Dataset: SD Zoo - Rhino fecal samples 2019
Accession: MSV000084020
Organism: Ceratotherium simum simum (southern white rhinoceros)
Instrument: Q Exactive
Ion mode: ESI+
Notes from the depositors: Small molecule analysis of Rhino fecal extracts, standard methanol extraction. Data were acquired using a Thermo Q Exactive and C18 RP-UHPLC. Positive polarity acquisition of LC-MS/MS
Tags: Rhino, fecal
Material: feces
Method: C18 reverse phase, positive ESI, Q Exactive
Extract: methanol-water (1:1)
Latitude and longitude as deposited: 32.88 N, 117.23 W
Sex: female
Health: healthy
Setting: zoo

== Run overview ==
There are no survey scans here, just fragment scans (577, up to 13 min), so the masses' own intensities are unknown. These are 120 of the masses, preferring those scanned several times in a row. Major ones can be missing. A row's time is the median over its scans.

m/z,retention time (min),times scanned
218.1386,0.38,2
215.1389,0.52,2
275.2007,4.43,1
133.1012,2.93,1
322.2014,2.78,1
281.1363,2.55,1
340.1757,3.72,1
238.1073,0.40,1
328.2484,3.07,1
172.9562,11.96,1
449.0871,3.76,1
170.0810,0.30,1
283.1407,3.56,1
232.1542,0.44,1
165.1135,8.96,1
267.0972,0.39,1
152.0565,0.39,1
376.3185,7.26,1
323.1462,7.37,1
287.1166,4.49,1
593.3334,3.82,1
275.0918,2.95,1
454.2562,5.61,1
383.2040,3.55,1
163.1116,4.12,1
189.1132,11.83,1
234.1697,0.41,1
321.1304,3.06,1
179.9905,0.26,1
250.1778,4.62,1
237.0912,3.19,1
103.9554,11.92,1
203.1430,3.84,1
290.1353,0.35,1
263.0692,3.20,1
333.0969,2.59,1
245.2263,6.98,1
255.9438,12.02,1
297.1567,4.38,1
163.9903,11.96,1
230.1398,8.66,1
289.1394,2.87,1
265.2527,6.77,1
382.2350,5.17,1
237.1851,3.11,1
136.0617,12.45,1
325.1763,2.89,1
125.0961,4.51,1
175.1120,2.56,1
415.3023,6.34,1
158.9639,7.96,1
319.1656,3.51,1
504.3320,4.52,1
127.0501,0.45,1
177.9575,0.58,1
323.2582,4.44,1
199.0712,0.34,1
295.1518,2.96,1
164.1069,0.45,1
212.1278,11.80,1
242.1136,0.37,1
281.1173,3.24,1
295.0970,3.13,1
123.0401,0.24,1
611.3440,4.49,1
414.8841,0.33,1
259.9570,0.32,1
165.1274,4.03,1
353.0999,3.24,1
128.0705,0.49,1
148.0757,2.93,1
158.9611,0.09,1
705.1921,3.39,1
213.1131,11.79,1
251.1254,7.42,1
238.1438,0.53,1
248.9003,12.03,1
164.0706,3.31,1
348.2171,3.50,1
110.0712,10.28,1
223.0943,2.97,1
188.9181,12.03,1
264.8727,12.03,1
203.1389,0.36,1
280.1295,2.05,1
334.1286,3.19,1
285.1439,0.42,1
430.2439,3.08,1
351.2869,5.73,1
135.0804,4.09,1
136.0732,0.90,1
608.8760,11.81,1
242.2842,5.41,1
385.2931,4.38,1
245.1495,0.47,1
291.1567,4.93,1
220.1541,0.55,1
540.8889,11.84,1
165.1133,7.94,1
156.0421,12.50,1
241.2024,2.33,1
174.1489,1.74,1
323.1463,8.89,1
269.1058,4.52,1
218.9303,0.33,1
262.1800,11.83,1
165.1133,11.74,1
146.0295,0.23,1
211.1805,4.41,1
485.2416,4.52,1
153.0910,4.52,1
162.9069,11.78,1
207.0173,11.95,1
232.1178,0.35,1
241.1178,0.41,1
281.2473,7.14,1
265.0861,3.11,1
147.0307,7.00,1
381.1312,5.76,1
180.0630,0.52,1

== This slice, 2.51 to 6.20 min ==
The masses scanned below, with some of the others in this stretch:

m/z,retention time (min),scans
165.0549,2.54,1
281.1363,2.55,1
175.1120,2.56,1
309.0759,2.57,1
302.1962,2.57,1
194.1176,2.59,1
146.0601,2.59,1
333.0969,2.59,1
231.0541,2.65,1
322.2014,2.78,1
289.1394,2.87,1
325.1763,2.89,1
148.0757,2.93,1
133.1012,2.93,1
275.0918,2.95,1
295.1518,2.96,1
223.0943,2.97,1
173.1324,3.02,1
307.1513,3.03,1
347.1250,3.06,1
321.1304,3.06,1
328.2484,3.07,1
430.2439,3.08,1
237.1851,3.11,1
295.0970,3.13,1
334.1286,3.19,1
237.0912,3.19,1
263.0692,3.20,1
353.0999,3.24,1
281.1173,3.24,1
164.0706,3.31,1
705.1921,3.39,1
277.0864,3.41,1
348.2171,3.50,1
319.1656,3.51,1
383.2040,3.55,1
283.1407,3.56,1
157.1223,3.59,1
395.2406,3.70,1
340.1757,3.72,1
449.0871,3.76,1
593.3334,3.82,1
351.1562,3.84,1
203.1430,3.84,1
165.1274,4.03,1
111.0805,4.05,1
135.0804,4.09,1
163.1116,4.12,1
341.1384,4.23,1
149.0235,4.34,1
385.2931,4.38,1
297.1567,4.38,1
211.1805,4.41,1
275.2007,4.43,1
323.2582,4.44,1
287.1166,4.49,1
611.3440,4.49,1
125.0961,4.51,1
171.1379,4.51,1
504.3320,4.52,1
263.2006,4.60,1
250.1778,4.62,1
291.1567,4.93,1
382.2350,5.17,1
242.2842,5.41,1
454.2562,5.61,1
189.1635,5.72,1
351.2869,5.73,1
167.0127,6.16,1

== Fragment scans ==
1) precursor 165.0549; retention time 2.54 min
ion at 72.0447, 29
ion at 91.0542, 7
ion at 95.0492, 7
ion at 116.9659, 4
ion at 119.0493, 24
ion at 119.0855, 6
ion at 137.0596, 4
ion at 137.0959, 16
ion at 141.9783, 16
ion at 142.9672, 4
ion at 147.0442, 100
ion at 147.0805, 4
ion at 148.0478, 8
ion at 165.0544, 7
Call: Composition C9H9O3+; not identified further. (p = 1.00). Likely class: Cinnamic acids and derivatives.
Peak assignments: 165.0544: C9H9O3+ (precursor) | 147.0442: C9H7O2+ loss of H2O | 137.0596: C8H9O2+ loss of CO | 119.0493: C8H7O+ loss of CH2O2 | 95.0492: C6H7O+ loss of C3H2O2 | 91.0542: C7H7+ loss of C2H2O3

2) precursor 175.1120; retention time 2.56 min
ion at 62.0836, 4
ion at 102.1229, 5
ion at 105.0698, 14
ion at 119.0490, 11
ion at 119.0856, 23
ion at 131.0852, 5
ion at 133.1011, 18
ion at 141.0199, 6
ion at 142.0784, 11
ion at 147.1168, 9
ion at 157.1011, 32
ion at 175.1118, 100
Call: Composition C12H15O+; not identified further. (p = 1.00).
Peak assignments: 175.1118: C12H15O+ (precursor) | 157.1011: C12H13+ loss of H2O | 147.1168: C11H15+ loss of CO | 142.0784: C11H10+• | 133.1011: C10H13+ loss of C2H2O | 131.0852: C10H11+ loss of C2H4O | 119.0856: C9H11+ loss of C3H4O | 119.0490: C8H7O+ loss of C4H8 | 105.0698: C8H9+ loss of C4H6O

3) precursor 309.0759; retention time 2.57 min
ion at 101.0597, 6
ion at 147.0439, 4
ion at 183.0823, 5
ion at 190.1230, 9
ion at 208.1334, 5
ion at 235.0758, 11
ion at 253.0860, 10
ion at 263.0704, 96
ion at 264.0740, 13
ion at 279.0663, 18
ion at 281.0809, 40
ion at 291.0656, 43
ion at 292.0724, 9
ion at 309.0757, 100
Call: Likely formula C18H12O5 ([M+H]+, ion C18H13O5+). (p = 0.76).
Peak assignments: 309.0757: C18H13O5+ (precursor) | 291.0656: C18H11O4+ loss of H2O | 281.0809: C17H13O4+ loss of CO | 279.0663: C17H11O4+ loss of CH2O | 263.0704: C17H11O3+ loss of CH2O2 | 253.0860: C16H13O3+ loss of C2O2 | 235.0758: C16H11O2+ loss of C2H2O3 | 147.0439: C9H7O2+ loss of C9H6O3
Ranked candidates for C18H12O5 [M+H]+: 4,9,11-trihydroxy-2-methyl-11H-benzo[b]fluorene-5,10-dione, Cc1cc(O)c2c(c1)C(O)C1=C2C(=O)c2cccc(O)c2C1=O 6% | Lagumycin B, Cc1cc(O)c2c(c1)COC1=C2C(=O)c2cccc(O)c2C1=O 5% | none of these 89%

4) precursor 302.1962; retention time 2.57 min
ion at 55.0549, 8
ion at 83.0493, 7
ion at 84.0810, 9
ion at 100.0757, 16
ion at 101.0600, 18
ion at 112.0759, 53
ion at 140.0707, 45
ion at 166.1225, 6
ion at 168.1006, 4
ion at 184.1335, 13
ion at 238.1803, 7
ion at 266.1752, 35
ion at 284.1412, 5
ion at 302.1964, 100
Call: Likely formula C15H27NO5 ([M+H]+, ion C15H28NO5+). (p = 0.92).
Peak assignments: 302.1964: C15H28NO5+ (precursor) | 266.1752: C15H24NO3+ loss of 2 H2O | 238.1803: C14H24NO2+ loss of CH2O2 + H2O | 184.1335: C10H18NO2+ loss of C5H10O3 | 166.1225: C10H16NO+ loss of C5H12O4 | 140.0707: C7H10NO2+ loss of C8H18O3 | 112.0759: C6H10NO+ loss of C9H18O4 | 101.0600: C5H9O2+ | 100.0757: C5H10NO+ | 84.0810: C5H10N+ | 83.0493: C5H7O+ | 55.0549: C4H7+

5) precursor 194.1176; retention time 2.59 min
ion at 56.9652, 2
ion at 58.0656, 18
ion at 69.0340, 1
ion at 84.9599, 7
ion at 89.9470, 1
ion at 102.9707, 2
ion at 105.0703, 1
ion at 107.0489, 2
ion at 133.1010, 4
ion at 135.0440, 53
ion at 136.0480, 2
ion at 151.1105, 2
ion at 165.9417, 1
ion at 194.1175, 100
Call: Composition C11H16NO2+; not identified further. (p = 1.00).
Peak assignments: 194.1175: C11H16NO2+ (precursor) | 135.0440: C8H7O2+ loss of C3H9N | 133.1010: C10H13+ loss of CH3NO2 | 58.0656: C3H8N+ loss of C8H8O2
Ranked candidates for C11H16NO2 [M]+: (4-carboxyphenyl)methyl-trimethylazanium, C[N+](C)(C)Cc1ccc(C(=O)O)cc1 32% | (3-carboxyphenyl)methyl-trimethylazanium, C[N+](C)(C)Cc1cccc(C(=O)O)c1 5% | none of these 63%

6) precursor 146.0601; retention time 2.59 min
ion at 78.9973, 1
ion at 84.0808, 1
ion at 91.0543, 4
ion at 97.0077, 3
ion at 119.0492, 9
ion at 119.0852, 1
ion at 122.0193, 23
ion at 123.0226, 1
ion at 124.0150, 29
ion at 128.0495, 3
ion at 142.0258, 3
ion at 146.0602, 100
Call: Composition C9H8NO+; not identified further.

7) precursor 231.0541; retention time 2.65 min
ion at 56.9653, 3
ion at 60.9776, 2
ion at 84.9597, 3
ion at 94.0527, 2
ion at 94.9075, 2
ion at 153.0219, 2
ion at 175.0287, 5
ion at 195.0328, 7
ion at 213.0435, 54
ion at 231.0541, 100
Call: Reads as metal adduct ion. (p = 0.95)

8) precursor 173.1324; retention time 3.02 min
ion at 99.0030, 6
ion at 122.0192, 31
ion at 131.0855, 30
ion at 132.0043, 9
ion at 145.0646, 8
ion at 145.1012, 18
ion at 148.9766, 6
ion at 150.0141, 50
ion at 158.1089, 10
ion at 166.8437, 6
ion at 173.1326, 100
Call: Composition C13H17+; not identified further.

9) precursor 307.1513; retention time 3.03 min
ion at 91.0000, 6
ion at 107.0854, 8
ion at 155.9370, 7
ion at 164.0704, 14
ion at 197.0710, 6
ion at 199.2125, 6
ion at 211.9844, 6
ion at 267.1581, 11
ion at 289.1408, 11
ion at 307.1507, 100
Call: Best ion formula, uncertain: C15H24NaO5+. A better scan would help confirm this.

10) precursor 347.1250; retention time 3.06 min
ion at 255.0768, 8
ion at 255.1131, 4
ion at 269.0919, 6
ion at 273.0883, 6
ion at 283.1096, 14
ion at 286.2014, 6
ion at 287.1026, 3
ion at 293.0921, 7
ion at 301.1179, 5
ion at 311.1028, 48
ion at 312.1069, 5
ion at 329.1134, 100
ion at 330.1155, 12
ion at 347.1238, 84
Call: Likely formula C17H18N2O6 ([M+H]+, ion C17H19N2O6+). (p = 0.90).
Peak assignments: 347.1238: C17H19N2O6+ (precursor) | 329.1134: C17H17N2O5+ loss of H2O | 311.1028: C17H15N2O4+ loss of 2 H2O | 301.1179: C16H17N2O4+ loss of CH2O2 | 293.0921: C17H13N2O3+ loss of 3 H2O | 269.0919: C15H13N2O3+ loss of C2H6O3 | 255.1131: C15H15N2O2+ loss of C2H4O4 | 255.0768: C14H11N2O3+ loss of C3H8O3
Ranked candidates for C17H18N2O6 [M+H]+: O=Cc1cc(CCC(=O)O)c(Cc2[nH]c(C=O)cc2CCC(=O)O)[nH]1 21% | none of these 79%

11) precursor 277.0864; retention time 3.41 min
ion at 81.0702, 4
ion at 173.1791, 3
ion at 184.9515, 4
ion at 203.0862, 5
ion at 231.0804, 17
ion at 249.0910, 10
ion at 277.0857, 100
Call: Composition C18H13O3+; not identified further. (p = 1.00).
Peak assignments: 277.0857: C18H13O3+ (precursor) | 249.0910: C17H13O2+ loss of CO | 231.0804: C17H11O+ loss of CH2O2 | 203.0862: C16H11+ loss of C2H2O3
Ranked candidates: Tanshinone I, Cc1coc2c1C(=O)C(=O)c1c-2ccc2c(C)cccc12 as [M+H]+ 27% | 3,6-diphenylbenzene-1,2,4,5-tetrol, Oc1c(O)c(-c2ccccc2)c(O)c(O)c1-c1ccccc1 as [M+H-H2O]+ 4% | none of these 69%

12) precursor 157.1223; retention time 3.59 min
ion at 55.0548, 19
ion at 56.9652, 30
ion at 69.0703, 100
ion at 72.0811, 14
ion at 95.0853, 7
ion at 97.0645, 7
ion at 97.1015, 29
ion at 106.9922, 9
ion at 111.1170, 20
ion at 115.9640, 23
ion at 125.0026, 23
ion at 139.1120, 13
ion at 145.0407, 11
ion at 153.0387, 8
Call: Likely formula C9H16O2 ([M+H]+, ion C9H17O2+). (p = 0.97).
Peak assignments: 139.1120: C9H15O+ loss of H2O | 111.1170: C8H15+ loss of CH2O2 | 97.1015: C7H13+ loss of C2H4O2 | 97.0645: C6H9O+ loss of C3H8O | 95.0853: C7H11+ loss of C2H6O2 | 69.0703: C5H9+ loss of C4H8O2 | 55.0548: C4H7+ loss of C5H10O2

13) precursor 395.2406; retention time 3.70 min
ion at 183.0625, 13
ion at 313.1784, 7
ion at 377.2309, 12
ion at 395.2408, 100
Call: Likely formula C20H36O6 ([M+Na]+, ion C20H36NaO6+). (p = 0.98).
Peak assignments: 395.2408: C20H36NaO6+ (precursor) | 377.2309: C20H34NaO5+ loss of H2O | 183.0625: C7H12NaO4+

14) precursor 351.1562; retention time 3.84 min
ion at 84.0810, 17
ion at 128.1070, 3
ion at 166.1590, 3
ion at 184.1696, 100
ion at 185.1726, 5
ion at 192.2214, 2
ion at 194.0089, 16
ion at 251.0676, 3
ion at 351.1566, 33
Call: Likely formula C18H26N2OS2 ([M+H]+, ion C18H27N2OS2+). (p = 0.92).
Peak assignments: 351.1566: C18H27N2OS2+ (precursor) | 194.0089: C9H8NS2+ loss of C9H19NO | 184.1696: C11H22NO+ loss of C7H5NS2 | 84.0810: C5H10N+
Ranked candidates for C18H26N2OS2 [M+H]+: CC1(C)CC(O)CC(C)(C)N1CCSc1nc2ccccc2s1 (in silico) 21% | none of these 79%

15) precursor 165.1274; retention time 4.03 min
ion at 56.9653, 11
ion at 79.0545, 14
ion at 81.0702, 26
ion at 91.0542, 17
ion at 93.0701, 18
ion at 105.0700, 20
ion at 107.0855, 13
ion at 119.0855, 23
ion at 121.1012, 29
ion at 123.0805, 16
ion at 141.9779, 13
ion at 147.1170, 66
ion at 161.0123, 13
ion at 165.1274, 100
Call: Likely formula C11H16O ([M+H]+, ion C11H17O+). (p = 0.79). Likely class: Organooxygen compounds.
Peak assignments: 165.1274: C11H17O+ (precursor) | 147.1170: C11H15+ loss of H2O | 123.0805: C8H11O+ loss of C3H6 | 121.1012: C9H13+ loss of C2H4O | 119.0855: C9H11+ loss of C2H6O | 107.0855: C8H11+ loss of C3H6O | 105.0700: C8H9+ loss of C3H8O | 93.0701: C7H9+ loss of C4H8O | 91.0542: C7H7+ loss of C4H10O | 81.0702: C6H9+ loss of C5H8O | 79.0545: C6H7+ loss of C5H10O
Ranked candidates for C11H16O [M+H]+: bicyclo[5.3.1]undec-7-en-2-one, O=C1CCCCC2=CCCC1C2 10% | none of these 90%

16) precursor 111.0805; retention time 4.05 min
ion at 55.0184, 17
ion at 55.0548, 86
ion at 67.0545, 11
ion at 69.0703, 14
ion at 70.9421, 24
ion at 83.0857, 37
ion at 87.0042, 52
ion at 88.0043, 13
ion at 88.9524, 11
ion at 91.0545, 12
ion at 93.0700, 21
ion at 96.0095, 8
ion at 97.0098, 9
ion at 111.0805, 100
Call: Composition C7H11O+; not identified further. (p = 0.98).
Peak assignments: 111.0805: C7H11O+ (precursor) | 93.0700: C7H9+ loss of H2O | 83.0857: C6H11+ loss of CO | 69.0703: C5H9+ loss of C2H2O | 67.0545: C5H7+ loss of C2H4O | 55.0548: C4H7+ loss of C3H4O | 55.0184: C3H3O+ loss of C4H8

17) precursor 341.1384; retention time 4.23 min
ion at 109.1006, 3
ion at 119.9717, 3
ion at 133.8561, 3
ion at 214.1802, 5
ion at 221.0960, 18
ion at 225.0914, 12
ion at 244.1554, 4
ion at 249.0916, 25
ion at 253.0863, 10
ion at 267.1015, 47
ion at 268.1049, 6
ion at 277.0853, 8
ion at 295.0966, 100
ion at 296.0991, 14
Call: Composition C20H21O5+; not identified further. (p = 1.00).
Peak assignments: 295.0966: C18H15O4+ loss of C2H6O | 277.0853: C18H13O3+ | 267.1015: C17H15O3+ loss of C3H6O2 | 253.0863: C16H13O3+ loss of C4H8O2 | 249.0916: C17H13O2+ loss of C3H8O3 | 225.0914: C15H13O2+ loss of C5H8O3 | 221.0960: C16H13O+ loss of C4H8O4

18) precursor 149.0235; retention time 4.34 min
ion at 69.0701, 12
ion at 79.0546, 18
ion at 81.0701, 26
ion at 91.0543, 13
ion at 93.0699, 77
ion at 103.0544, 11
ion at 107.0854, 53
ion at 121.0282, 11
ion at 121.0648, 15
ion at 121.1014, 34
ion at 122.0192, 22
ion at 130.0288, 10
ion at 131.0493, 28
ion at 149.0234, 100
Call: Composition C8H5O3+; not identified further. A better scan would help confirm this.

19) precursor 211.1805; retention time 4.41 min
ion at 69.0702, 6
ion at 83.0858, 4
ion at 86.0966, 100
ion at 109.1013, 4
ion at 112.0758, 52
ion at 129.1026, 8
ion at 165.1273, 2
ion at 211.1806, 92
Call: Composition C12H23N2O+; not identified further. (p = 1.00).
Peak assignments: 211.1806: C12H23N2O+ (precursor) | 129.1026: C6H13N2O+ loss of C6H10 | 112.0758: C6H10NO+ loss of C6H13N | 86.0966: C5H12N+ loss of C7H11NO | 69.0702: C5H9+ loss of C7H14N2O

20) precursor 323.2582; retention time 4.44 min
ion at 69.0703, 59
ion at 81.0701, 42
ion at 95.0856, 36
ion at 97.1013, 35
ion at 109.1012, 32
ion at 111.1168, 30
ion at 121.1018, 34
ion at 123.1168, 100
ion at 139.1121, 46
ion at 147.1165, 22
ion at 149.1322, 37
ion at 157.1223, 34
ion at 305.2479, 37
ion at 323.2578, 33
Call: Composition C20H35O3+; not identified further. (p = 0.99).
Peak assignments: 323.2578: C20H35O3+ (precursor) | 305.2479: C20H33O2+ loss of H2O | 157.1223: C9H17O2+ loss of C11H18O | 149.1322: C11H17+ loss of C9H18O3 | 147.1165: C11H15+ loss of C9H20O3 | 139.1121: C9H15O+ loss of C11H20O2 | 123.1168: C9H15+ | 121.1018: C9H13+ | 111.1168: C8H15+ | 109.1012: C8H13+ | 97.1013: C7H13+ | 95.0856: C7H11+ | 81.0701: C6H9+ | 69.0703: C5H9+

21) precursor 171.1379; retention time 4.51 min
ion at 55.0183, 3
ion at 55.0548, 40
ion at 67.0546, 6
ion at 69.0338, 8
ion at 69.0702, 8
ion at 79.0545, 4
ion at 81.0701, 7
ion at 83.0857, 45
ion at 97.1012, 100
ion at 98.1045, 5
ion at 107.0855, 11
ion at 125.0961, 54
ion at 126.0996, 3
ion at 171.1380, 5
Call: Composition C10H19O2+; not identified further. (p = 1.00).
Peak assignments: 171.1380: C10H19O2+ (precursor) | 125.0961: C8H13O+ loss of C2H6O | 107.0855: C8H11+ | 97.1012: C7H13+ loss of C3H6O2 | 83.0857: C6H11+ loss of C4H8O2 | 81.0701: C6H9+ loss of C4H10O2 | 79.0545: C6H7+ | 69.0702: C5H9+ loss of C5H10O2 | 69.0338: C4H5O+ loss of C6H14O | 67.0546: C5H7+ loss of C5H12O2 | 55.0548: C4H7+ loss of C6H12O2

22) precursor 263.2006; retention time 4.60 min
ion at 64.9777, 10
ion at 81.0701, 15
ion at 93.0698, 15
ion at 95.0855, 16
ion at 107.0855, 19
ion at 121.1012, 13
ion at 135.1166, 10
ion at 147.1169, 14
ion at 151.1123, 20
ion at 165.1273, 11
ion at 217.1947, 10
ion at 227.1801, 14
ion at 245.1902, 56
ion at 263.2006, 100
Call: Composition C17H27O2+; not identified further. (p = 1.00).
Peak assignments: 263.2006: C17H27O2+ (precursor) | 245.1902: C17H25O+ loss of H2O | 227.1801: C17H23+ loss of 2 H2O | 217.1947: C16H25+ loss of CH2O2 | 165.1273: C11H17O+ loss of C6H10O | 151.1123: C10H15O+ loss of C7H12O | 147.1169: C11H15+ loss of C6H12O2 | 135.1166: C10H15+ loss of C7H12O2 | 121.1012: C9H13+ loss of C8H14O2 | 107.0855: C8H11+ loss of C9H16O2 | 95.0855: C7H11+ loss of C10H16O2 | 93.0698: C7H9+ loss of C10H18O2 | 81.0701: C6H9+ loss of C11H18O2

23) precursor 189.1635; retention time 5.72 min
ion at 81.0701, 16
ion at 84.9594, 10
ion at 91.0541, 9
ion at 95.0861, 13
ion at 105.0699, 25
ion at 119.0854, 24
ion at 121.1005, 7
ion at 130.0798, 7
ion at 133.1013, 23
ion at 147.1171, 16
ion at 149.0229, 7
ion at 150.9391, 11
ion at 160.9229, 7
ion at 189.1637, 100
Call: Composition C14H21+; not identified further. (p = 1.00).
Peak assignments: 189.1637: C14H21+ (precursor) | 147.1171: C11H15+ loss of C3H6 | 133.1013: C10H13+ loss of C4H8 | 121.1005: C9H13+ loss of C5H8 | 119.0854: C9H11+ loss of C5H10 | 105.0699: C8H9+ loss of C6H12 | 95.0861: C7H11+ loss of C7H10 | 91.0541: C7H7+ loss of C7H14 | 81.0701: C6H9+ loss of C8H12

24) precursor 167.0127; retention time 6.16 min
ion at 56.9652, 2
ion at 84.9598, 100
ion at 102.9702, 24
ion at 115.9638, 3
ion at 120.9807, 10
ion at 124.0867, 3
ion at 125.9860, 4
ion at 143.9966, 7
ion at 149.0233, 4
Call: Reads as inorganic or metal-containing ion. (p = 0.80)

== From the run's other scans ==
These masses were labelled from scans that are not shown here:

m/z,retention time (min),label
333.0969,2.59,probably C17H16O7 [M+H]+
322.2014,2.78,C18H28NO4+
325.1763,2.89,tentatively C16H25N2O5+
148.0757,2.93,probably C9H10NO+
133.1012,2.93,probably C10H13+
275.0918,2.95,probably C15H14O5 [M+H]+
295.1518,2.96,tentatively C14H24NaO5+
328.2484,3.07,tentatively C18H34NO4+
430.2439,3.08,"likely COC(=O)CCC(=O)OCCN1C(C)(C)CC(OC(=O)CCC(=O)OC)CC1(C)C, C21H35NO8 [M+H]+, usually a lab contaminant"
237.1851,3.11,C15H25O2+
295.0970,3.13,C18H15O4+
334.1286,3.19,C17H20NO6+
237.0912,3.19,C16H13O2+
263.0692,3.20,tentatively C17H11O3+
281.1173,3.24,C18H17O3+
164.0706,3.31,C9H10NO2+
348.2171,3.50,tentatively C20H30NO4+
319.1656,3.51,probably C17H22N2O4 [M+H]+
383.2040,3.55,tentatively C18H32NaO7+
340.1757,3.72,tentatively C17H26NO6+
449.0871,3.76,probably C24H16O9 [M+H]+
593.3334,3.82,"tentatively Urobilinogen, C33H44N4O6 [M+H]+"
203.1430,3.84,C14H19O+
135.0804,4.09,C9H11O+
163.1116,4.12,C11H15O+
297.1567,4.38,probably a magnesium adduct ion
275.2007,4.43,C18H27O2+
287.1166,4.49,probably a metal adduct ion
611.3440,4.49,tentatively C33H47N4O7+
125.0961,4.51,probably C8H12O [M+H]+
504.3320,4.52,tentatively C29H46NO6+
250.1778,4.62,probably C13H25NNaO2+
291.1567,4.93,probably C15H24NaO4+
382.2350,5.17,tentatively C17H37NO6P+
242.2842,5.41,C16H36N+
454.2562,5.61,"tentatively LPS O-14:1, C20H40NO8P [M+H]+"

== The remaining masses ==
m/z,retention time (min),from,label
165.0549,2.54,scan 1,C9H9O3+
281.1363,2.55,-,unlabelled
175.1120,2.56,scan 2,C12H15O+
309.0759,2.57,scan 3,probably C18H12O5 [M+H]+
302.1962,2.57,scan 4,probably C15H27NO5 [M+H]+
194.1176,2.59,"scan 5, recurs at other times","C11H16NO2+ (perhaps background, or a peak's tail)"
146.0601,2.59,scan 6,probably C9H8NO+
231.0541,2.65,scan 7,probably a metal adduct ion
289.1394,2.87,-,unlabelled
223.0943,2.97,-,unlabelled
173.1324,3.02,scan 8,probably C13H17+
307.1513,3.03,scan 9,tentatively C15H24NaO5+
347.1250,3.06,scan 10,probably C17H18N2O6 [M+H]+
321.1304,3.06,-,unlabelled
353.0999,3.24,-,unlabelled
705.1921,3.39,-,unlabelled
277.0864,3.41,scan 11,C18H13O3+
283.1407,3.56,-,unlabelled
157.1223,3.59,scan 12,probably C9H16O2 [M+H]+
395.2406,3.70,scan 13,probably C20H36O6 [M+Na]+
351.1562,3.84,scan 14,probably C18H26N2OS2 [M+H]+
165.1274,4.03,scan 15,probably C11H16O [M+H]+
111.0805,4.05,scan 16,C7H11O+
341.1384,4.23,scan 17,C20H21O5+
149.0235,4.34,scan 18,probably C8H5O3+
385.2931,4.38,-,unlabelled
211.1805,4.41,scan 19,C12H23N2O+
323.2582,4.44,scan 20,C20H35O3+
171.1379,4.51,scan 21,C10H19O2+
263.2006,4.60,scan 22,C17H27O2+
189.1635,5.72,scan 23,C14H21+
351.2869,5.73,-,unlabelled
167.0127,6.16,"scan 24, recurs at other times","probably an inorganic or metal-containing ion (perhaps background, or a peak's tail)"